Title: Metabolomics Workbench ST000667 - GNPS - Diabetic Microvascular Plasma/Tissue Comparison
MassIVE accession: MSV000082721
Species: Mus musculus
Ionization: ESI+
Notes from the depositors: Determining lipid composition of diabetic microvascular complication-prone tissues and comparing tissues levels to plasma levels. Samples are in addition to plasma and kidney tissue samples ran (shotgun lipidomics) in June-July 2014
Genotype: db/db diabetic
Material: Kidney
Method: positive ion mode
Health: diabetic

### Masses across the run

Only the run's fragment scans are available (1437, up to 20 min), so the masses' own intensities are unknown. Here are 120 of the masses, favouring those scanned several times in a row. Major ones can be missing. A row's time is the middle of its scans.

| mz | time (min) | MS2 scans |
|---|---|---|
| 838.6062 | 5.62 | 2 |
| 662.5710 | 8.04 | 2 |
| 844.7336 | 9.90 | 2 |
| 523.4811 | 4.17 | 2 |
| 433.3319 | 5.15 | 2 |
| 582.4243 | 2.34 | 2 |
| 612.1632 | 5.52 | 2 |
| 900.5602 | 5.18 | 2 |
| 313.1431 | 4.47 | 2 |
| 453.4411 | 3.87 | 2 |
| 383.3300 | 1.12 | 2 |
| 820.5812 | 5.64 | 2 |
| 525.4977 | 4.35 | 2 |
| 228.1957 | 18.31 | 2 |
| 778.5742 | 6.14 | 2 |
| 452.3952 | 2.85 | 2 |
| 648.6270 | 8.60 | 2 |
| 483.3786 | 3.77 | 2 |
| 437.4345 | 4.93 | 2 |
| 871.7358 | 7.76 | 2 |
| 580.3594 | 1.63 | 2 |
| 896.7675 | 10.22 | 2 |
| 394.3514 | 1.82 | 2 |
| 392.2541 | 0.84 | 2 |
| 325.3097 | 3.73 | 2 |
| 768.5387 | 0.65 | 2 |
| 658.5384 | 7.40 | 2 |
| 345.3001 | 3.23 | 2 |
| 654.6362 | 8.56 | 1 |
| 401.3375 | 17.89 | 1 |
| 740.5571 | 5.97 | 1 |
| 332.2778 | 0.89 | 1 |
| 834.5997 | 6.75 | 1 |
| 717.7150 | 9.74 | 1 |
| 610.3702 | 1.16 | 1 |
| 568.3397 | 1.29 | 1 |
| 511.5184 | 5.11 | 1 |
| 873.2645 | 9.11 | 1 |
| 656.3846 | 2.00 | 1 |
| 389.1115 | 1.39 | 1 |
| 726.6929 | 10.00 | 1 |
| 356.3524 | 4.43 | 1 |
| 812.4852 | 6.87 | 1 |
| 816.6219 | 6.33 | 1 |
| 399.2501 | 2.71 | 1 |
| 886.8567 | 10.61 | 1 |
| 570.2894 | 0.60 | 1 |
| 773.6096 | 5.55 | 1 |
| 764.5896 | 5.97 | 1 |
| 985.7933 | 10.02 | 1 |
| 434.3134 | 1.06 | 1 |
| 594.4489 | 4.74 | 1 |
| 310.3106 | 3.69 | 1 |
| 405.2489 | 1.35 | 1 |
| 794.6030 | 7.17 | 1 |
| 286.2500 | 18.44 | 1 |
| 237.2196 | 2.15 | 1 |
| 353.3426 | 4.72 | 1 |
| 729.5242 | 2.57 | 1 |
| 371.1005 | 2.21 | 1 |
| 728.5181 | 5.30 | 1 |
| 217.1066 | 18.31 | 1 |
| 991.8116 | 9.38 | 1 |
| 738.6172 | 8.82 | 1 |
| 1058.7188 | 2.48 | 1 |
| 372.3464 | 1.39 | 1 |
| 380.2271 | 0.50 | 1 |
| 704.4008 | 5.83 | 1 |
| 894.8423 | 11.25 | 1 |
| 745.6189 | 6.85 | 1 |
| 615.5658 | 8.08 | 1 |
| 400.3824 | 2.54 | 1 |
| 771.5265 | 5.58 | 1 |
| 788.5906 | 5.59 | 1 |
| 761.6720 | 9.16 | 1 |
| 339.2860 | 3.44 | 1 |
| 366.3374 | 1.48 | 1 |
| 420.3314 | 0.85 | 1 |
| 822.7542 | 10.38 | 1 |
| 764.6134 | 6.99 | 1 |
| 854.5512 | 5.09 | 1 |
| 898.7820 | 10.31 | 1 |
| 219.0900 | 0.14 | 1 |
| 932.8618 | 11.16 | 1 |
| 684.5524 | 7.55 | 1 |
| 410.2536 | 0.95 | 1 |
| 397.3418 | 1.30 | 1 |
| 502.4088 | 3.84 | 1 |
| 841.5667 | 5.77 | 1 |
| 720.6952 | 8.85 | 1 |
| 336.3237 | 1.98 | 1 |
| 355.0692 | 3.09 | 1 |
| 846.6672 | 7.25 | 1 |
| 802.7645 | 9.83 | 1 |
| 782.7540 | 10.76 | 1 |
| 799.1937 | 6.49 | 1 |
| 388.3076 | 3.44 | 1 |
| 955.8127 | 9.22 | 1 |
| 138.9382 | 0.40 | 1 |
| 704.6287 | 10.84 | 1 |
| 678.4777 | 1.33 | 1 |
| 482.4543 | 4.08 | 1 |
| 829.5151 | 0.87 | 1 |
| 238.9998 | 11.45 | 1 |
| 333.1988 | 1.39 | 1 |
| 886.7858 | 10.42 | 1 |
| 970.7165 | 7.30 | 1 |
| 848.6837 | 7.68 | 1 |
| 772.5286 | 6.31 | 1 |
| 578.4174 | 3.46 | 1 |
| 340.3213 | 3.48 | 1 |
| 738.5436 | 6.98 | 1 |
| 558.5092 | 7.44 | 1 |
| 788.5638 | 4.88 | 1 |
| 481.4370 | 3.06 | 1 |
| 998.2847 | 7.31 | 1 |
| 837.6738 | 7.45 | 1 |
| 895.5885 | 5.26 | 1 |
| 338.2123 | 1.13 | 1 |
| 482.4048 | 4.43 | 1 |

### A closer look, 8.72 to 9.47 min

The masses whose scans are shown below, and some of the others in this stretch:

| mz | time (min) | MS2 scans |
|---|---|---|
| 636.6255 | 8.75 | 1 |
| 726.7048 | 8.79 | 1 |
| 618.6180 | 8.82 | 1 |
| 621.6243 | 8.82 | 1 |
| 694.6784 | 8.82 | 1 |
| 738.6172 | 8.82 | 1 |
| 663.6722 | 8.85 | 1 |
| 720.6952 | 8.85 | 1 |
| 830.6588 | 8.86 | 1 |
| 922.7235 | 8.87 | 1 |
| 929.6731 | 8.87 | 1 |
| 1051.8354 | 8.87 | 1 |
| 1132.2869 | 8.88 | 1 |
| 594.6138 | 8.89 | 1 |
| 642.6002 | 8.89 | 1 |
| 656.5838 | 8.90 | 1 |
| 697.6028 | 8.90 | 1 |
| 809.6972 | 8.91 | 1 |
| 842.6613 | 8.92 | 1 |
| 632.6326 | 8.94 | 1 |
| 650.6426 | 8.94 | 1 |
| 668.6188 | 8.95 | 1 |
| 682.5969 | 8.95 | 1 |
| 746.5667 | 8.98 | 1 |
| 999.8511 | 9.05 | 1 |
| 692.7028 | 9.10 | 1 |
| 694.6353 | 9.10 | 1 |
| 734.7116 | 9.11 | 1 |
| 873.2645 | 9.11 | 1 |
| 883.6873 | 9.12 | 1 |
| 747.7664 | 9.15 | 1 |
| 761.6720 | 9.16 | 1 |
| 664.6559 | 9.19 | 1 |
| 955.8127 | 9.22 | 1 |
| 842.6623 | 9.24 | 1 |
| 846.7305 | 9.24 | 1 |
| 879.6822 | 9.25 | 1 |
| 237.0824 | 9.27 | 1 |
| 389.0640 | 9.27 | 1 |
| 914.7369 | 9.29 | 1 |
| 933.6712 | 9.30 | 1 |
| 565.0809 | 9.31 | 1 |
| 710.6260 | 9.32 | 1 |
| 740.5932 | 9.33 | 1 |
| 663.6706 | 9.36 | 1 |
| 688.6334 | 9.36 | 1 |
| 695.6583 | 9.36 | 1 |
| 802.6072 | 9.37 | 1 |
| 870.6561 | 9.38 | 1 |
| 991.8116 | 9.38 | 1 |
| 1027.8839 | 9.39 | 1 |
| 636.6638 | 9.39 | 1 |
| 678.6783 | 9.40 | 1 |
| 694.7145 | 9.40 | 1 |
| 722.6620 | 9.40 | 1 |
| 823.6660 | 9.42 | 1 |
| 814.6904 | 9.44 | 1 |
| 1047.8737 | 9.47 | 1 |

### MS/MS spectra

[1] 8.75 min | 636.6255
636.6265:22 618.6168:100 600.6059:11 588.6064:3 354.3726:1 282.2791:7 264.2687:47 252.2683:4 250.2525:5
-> [M+H]+ of Cer 18:1;O2/23:0, C41H81NO3 (rule-based lipid annotation). Double-bond positions are not determined.
Peak assignments:
- 250.2525: C17H32N+
- 252.2683: C17H34N+
- 264.2687: C18H34N+
- 282.2791: C18H36NO+
- 600.6059: C41H78NO+ loss of 2 H2O
- 618.6168: C41H80NO2+ loss of H2O
- 636.6265: C41H82NO3+ (precursor)

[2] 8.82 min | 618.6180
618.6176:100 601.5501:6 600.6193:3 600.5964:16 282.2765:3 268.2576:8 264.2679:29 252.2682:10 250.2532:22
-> Comes out with scan 1, and together they fit one molecule, C41H81NO3, as [M+H]+ there and [M+H-H2O]+ here. That would make the ion C41H80NO2+.
Peak assignments:
- 250.2532: C17H32N+
- 252.2682: C17H34N+
- 264.2679: C18H34N+
- 618.6176: C41H80NO2+ (precursor)

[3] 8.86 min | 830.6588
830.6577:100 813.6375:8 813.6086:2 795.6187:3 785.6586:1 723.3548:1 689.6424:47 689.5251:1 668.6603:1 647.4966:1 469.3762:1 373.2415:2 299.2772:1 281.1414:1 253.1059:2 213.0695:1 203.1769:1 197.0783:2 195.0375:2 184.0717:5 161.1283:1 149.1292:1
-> Ion formula C47H93NO8P+; adduct and structure open. (p = 1.00). Likely class: Glycerophospholipids.
Peak assignments:
- 253.1059: C13H17O5+
- 689.6424: C45H85O4+
- 813.6375: C47H90O8P+ loss of NH3
- 830.6577: C47H93NO8P+ (precursor)

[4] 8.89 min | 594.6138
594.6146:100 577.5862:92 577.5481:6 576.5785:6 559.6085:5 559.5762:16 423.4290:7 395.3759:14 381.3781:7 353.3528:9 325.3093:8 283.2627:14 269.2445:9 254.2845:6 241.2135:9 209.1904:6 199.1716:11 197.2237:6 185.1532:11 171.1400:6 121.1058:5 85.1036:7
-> Precursor loses NH3 to 577.5862, H2O + NH3 to 559.5762. Formula: undetermined. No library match.

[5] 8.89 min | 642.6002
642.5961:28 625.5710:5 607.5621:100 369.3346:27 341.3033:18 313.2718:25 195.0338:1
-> [M+NH4]+ of DG 36:0, C39H76O5 (rule-based lipid annotation).
Peak assignments:
- 313.2718: C19H37O3+
- 341.3033: C21H41O3+
- 369.3346: C23H45O3+
- 607.5621: C39H75O4+ loss of H2O + NH3
- 642.5961: C39H80NO5+ (precursor)

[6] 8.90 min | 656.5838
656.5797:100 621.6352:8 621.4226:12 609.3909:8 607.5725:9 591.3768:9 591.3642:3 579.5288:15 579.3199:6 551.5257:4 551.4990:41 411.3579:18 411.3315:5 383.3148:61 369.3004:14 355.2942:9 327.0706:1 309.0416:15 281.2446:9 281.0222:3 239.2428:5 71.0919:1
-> Ion formula C39H78NO6+; adduct and structure open. A better scan would help confirm this.

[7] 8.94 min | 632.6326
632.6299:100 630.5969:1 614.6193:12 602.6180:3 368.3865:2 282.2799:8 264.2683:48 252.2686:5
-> Ion formula C42H82NO2+; adduct and structure open. (p = 1.00). Likely class: Sphingolipids.
Peak assignments:
- 252.2686: C17H34N+
- 264.2683: C18H34N+
- 282.2799: C18H36NO+
- 632.6299: C42H82NO2+ (precursor)

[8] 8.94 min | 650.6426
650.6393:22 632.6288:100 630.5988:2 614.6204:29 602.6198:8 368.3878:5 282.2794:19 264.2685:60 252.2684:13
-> ceramide; Cer 18:1;O2/24:0; C42H83NO3; [M+H]+.
Peak assignments:
- 252.2684: C17H34N+
- 264.2685: C18H34N+
- 282.2794: C18H36NO+
- 368.3878: C24H50NO+
- 602.6198: C41H80NO+ loss of CH4O2
- 614.6204: C42H80NO+ loss of 2 H2O
- 650.6393: C42H84NO3+ (precursor)

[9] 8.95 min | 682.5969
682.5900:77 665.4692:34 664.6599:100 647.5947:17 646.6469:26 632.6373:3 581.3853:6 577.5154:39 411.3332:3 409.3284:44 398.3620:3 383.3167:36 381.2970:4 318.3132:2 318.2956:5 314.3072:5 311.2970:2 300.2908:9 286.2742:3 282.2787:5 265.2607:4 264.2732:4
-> Best ion formula, uncertain: C41H80NO6+. A better scan would help confirm this.

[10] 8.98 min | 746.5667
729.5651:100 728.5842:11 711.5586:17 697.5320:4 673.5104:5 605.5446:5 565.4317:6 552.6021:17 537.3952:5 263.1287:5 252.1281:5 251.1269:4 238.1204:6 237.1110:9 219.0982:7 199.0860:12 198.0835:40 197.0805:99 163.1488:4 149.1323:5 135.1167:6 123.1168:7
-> Fragments with one fitting formula: 149.1323 C11H17+, 135.1167 C10H15+, 123.1168 C9H15+. Formula: undetermined. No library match.

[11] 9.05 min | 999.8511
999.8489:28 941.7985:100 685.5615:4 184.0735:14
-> Best ion formula, uncertain: C58H115N2O10+. (p = 0.68).
Peak assignments:
- 941.7985: C56H109O10+ loss of C2H6N2
- 999.8489: C58H115N2O10+ (precursor)

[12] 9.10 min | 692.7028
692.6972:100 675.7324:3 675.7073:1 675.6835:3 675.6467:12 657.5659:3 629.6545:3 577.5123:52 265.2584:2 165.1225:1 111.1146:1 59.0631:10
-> Likely inorganic or metal-containing ion. (p = 0.80)

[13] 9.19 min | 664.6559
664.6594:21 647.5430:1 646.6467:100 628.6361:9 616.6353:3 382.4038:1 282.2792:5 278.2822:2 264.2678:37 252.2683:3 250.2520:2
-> Lipid: Cer 18:1;O2/25:0 (C43H85NO3, [M+H]+).
Peak assignments:
- 264.2678: C18H34N+
- 282.2792: C18H36NO+
- 628.6361: C43H82NO+ loss of 2 H2O
- 646.6467: C43H84NO2+ loss of H2O
- 664.6594: C43H86NO3+ (precursor)

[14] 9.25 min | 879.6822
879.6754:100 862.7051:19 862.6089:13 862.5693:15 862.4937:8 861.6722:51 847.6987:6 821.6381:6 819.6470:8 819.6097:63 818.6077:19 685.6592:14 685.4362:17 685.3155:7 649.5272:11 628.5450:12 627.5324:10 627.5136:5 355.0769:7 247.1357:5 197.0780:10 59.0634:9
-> Best ion formula, uncertain: C50H97NaO8P+. This ion alone may not settle the call.

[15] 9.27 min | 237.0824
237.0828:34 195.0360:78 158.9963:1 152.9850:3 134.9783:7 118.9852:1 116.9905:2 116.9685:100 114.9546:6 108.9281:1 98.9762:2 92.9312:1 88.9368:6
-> Likely inorganic or metal-containing ion. (p = 0.93)

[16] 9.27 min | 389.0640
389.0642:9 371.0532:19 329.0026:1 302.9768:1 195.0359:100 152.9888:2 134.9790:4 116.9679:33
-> Possibly a dimer of the ion at 195.0359. Precursor loses H2O to 371.0532. Formula: undetermined. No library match.

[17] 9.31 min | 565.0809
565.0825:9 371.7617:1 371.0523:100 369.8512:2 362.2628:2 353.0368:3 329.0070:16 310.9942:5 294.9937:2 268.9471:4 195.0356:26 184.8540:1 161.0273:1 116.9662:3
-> Formula candidates: C16H27N2O16P2+ 0.26. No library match.

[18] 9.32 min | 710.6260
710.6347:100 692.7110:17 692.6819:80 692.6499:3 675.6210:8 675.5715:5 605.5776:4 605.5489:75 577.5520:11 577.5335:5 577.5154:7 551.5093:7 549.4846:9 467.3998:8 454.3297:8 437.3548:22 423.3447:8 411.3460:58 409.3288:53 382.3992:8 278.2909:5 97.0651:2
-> Ion formula C43H84NO6+; adduct and structure open. (p = 0.97). Likely class: Glycerolipids.
Peak assignments:
- 409.3288: C25H45O4+
- 411.3460: C25H47O4+
- 423.3447: C26H47O4+
- 454.3297: C26H46O6+•
- 549.4846: C35H65O4+
- 577.5154: C37H69O4+
- 577.5335: C41H69O+
- 577.5520: C38H73O3+
- 605.5489: C39H73O4+
- 710.6347: C43H84NO6+ (precursor)

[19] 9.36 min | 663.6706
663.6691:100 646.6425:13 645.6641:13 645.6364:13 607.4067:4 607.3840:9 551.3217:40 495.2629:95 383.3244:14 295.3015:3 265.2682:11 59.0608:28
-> Precursor loses H2O to 645.6641. Fragments with one fitting formula: 59.0608 C2H7N2+. Formula: undetermined. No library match.

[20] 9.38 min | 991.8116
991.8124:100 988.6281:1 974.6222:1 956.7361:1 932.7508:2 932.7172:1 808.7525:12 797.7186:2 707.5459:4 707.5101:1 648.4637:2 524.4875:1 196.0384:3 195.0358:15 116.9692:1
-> Best ion formula, uncertain: C60H111O10+. This ion alone may not settle the call.

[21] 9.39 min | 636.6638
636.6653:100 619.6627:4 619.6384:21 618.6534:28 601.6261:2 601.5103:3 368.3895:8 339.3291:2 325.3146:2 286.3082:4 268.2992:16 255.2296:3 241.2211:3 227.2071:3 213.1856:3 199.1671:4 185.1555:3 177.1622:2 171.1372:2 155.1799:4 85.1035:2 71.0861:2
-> Ion formula C42H86NO2+; adduct and structure open. A better scan would help confirm this. (p = 0.97).
Peak assignments:
- 71.0861: C5H11+
- 155.1799: C11H23+
- 171.1372: C10H19O2+
- 213.1856: C13H25O2+
- 268.2992: C18H38N+
- 368.3895: C24H50NO+
- 601.6261: C42H81O+ loss of H2O + NH3
- 618.6534: C42H84NO+ loss of H2O
- 619.6384: C42H83O2+ loss of NH3
- 636.6653: C42H86NO2+ (precursor)

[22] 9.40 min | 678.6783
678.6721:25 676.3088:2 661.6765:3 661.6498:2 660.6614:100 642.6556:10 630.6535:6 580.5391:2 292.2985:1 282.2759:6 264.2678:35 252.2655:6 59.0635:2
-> Ion formula C44H88NO3+; adduct and structure open. (p = 1.00). Likely class: Sphingolipids.
Peak assignments:
- 264.2678: C18H34N+
- 630.6535: C43H84NO+ loss of CH4O2
- 642.6556: C44H84NO+ loss of 2 H2O
- 660.6614: C44H86NO2+ loss of H2O
- 678.6721: C44H88NO3+ (precursor)

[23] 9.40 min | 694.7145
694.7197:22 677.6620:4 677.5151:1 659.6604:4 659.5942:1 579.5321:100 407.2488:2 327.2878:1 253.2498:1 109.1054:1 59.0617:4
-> Likely inorganic or metal-containing ion. (p = 0.80)

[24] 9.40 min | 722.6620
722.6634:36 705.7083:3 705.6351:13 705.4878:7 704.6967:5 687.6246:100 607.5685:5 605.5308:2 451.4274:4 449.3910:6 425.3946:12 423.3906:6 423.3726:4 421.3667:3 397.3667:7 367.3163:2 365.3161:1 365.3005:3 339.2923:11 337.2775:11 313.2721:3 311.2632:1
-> Likely formula C45H84O5 ([M+NH4]+, ion C45H88NO5+). (p = 0.96). Likely class: Glycerolipids.
Peak assignments:
- 337.2775: C24H35N+•
- 339.2923: C24H37N+•
- 397.3667: C25H49O3+
- 607.5685: C39H75O4+
- 687.6246: C45H83O4+ loss of H2O + NH3
- 705.6351: C45H85O5+ loss of NH3
- 722.6634: C45H88NO5+ (precursor)

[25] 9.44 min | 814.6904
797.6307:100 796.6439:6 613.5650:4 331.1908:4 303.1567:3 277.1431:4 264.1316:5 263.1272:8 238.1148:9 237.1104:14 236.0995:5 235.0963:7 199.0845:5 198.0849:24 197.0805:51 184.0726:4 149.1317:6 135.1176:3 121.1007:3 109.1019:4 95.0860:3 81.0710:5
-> Ion formula C51H92NO6+; adduct and structure open. A better scan would help confirm this.

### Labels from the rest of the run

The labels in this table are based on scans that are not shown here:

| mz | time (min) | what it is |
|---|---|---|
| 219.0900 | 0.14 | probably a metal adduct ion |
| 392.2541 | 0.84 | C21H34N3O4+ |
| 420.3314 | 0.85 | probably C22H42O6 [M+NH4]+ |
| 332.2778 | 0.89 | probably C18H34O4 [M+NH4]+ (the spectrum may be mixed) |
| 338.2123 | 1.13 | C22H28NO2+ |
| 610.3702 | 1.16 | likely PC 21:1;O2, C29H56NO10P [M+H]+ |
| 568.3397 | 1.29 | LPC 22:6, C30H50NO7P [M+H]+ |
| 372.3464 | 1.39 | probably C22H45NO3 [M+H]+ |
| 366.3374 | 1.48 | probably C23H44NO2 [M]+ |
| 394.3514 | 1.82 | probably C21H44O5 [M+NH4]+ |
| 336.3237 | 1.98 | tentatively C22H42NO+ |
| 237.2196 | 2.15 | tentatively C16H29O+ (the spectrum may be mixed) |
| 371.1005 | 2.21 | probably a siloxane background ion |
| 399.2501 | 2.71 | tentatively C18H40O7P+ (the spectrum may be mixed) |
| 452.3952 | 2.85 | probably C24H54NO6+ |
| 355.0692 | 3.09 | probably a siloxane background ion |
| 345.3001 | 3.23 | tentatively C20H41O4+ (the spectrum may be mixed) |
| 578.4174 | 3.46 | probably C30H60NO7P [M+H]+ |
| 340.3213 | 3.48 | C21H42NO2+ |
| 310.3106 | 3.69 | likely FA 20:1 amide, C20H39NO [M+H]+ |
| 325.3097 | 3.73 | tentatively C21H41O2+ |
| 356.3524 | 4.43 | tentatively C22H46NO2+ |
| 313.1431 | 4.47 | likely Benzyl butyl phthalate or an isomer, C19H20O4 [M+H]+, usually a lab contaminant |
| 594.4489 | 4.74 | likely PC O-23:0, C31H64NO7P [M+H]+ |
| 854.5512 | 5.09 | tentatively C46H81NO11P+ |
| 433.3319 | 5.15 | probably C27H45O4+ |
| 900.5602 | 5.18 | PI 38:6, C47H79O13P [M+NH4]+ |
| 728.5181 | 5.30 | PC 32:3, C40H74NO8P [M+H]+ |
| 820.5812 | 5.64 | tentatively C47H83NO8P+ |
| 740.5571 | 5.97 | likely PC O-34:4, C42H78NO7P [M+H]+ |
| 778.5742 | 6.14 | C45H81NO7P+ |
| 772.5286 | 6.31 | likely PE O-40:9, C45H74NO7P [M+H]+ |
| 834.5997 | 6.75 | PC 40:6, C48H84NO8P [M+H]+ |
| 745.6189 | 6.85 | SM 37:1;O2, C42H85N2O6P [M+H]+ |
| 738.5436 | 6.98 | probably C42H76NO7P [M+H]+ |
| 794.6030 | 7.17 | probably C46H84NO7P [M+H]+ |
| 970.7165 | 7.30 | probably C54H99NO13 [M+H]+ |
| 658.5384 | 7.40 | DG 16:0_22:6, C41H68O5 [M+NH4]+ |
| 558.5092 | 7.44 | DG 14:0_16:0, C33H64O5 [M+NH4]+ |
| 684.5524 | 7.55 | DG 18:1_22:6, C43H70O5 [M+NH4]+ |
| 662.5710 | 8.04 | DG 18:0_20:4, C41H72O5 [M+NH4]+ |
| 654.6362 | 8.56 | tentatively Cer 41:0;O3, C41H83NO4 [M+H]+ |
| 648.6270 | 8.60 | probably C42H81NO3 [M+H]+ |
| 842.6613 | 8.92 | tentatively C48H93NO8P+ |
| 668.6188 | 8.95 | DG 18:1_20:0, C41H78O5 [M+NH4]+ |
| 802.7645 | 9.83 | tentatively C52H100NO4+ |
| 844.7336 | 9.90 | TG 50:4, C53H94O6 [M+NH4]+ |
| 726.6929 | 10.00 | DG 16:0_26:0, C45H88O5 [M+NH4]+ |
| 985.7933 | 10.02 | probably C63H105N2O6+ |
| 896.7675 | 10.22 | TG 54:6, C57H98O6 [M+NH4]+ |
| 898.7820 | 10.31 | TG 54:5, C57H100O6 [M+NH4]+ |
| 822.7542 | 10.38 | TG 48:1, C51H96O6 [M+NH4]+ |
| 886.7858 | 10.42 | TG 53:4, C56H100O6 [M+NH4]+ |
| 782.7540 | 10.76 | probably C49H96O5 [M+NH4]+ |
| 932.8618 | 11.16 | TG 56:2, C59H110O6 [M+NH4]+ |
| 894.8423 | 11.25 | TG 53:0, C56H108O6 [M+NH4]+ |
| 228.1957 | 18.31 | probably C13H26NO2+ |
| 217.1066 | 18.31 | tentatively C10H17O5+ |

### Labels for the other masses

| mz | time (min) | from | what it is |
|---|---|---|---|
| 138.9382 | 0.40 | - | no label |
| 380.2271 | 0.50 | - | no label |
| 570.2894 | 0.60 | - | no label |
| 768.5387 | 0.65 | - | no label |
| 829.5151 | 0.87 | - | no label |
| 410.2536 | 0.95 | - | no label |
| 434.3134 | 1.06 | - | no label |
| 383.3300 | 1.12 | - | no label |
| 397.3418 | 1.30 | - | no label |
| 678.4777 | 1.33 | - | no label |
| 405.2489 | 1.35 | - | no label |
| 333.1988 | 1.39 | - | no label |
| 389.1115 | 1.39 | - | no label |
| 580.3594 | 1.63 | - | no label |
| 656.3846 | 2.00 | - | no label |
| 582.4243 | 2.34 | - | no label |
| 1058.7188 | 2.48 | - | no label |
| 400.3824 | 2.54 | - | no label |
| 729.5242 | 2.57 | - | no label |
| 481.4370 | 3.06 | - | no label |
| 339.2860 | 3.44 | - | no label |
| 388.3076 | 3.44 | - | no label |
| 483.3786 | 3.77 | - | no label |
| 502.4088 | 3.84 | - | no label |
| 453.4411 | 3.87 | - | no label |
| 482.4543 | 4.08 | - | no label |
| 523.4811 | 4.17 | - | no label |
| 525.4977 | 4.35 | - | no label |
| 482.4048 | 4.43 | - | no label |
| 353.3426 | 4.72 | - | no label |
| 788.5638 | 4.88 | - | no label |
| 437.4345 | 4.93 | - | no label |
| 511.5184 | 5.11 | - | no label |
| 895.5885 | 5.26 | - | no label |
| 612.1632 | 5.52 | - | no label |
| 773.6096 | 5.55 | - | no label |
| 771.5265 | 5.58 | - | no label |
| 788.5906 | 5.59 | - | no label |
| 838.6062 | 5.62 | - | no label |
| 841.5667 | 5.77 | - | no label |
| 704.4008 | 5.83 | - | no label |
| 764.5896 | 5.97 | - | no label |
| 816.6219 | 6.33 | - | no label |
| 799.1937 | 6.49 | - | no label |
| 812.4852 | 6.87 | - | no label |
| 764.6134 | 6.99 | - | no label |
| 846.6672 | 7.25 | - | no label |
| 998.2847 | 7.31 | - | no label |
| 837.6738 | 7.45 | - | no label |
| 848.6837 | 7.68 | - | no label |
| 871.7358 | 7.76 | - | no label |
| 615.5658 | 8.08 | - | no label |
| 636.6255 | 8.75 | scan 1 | Cer 18:1;O2/23:0, C41H81NO3 [M+H]+ |
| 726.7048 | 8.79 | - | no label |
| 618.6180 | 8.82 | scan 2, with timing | probably [M+H-H2O]+ of the molecule that gives 636.6255 (Cer 18:1;O2/23:0) |
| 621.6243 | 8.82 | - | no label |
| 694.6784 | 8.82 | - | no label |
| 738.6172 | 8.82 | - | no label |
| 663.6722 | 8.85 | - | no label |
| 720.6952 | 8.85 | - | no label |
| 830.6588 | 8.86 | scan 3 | C47H93NO8P+ |
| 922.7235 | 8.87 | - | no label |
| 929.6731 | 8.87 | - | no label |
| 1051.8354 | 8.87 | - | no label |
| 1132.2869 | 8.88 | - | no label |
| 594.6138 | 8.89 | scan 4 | no label |
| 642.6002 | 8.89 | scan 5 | DG 36:0, C39H76O5 [M+NH4]+ |
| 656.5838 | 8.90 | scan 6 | probably C39H78NO6+ |
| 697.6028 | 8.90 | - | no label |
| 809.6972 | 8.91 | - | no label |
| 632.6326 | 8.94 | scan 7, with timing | probably [M+H-H2O]+ of the molecule that gives 650.6426 (Cer 18:1;O2/24:0) |
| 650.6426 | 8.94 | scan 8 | Cer 18:1;O2/24:0, C42H83NO3 [M+H]+ |
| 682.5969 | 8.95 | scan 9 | tentatively C41H80NO6+ |
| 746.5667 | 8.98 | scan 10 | no label |
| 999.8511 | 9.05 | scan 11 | tentatively C58H115N2O10+ |
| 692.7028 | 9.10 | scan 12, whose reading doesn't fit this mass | no label |
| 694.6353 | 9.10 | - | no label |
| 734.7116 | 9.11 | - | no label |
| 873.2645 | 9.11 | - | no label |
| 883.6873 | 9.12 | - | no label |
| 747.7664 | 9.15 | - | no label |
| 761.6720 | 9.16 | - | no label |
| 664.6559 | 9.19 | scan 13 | Cer 18:1;O2/25:0, C43H85NO3 [M+H]+ |
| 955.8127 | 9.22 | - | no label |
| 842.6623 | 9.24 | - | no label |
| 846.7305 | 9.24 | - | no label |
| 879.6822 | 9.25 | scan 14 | tentatively C50H97NaO8P+ |
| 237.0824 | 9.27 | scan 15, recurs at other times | probably an inorganic or metal-containing ion (perhaps background, or a peak's tail) |
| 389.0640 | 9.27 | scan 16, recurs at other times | no label (perhaps background, or a peak's tail) |
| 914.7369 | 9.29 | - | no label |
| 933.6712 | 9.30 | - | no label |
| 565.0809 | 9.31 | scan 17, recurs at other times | no label (perhaps background, or a peak's tail) |
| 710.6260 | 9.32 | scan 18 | C43H84NO6+ |
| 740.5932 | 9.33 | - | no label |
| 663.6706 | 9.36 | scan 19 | no label |
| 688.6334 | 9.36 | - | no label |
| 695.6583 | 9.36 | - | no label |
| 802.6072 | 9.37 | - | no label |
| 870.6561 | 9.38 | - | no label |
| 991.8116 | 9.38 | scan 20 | tentatively C60H111O10+ |
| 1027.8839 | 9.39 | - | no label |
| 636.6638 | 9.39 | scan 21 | probably C42H86NO2+ |
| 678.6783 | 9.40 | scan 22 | C44H88NO3+ |
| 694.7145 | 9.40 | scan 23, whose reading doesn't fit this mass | no label |
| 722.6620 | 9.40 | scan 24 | probably C45H84O5 [M+NH4]+ |
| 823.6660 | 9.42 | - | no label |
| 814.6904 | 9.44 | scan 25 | probably C51H92NO6+ |
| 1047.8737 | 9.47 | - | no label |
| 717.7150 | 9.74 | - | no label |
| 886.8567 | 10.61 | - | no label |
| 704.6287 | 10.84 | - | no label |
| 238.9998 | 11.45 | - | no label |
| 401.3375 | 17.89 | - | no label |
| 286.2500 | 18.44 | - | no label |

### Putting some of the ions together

- At 8.75 min, 2 masses probably come from one molecule, Cer 18:1;O2/23:0 (C41H81NO3): 636.6255 [M+H]+ and 618.6180 [M+H-H2O]+.
- At 8.94 min, 2 masses probably come from one molecule, Cer 18:1;O2/24:0 (C42H83NO3): 650.6426 [M+H]+ and 632.6326 [M+H-H2O]+.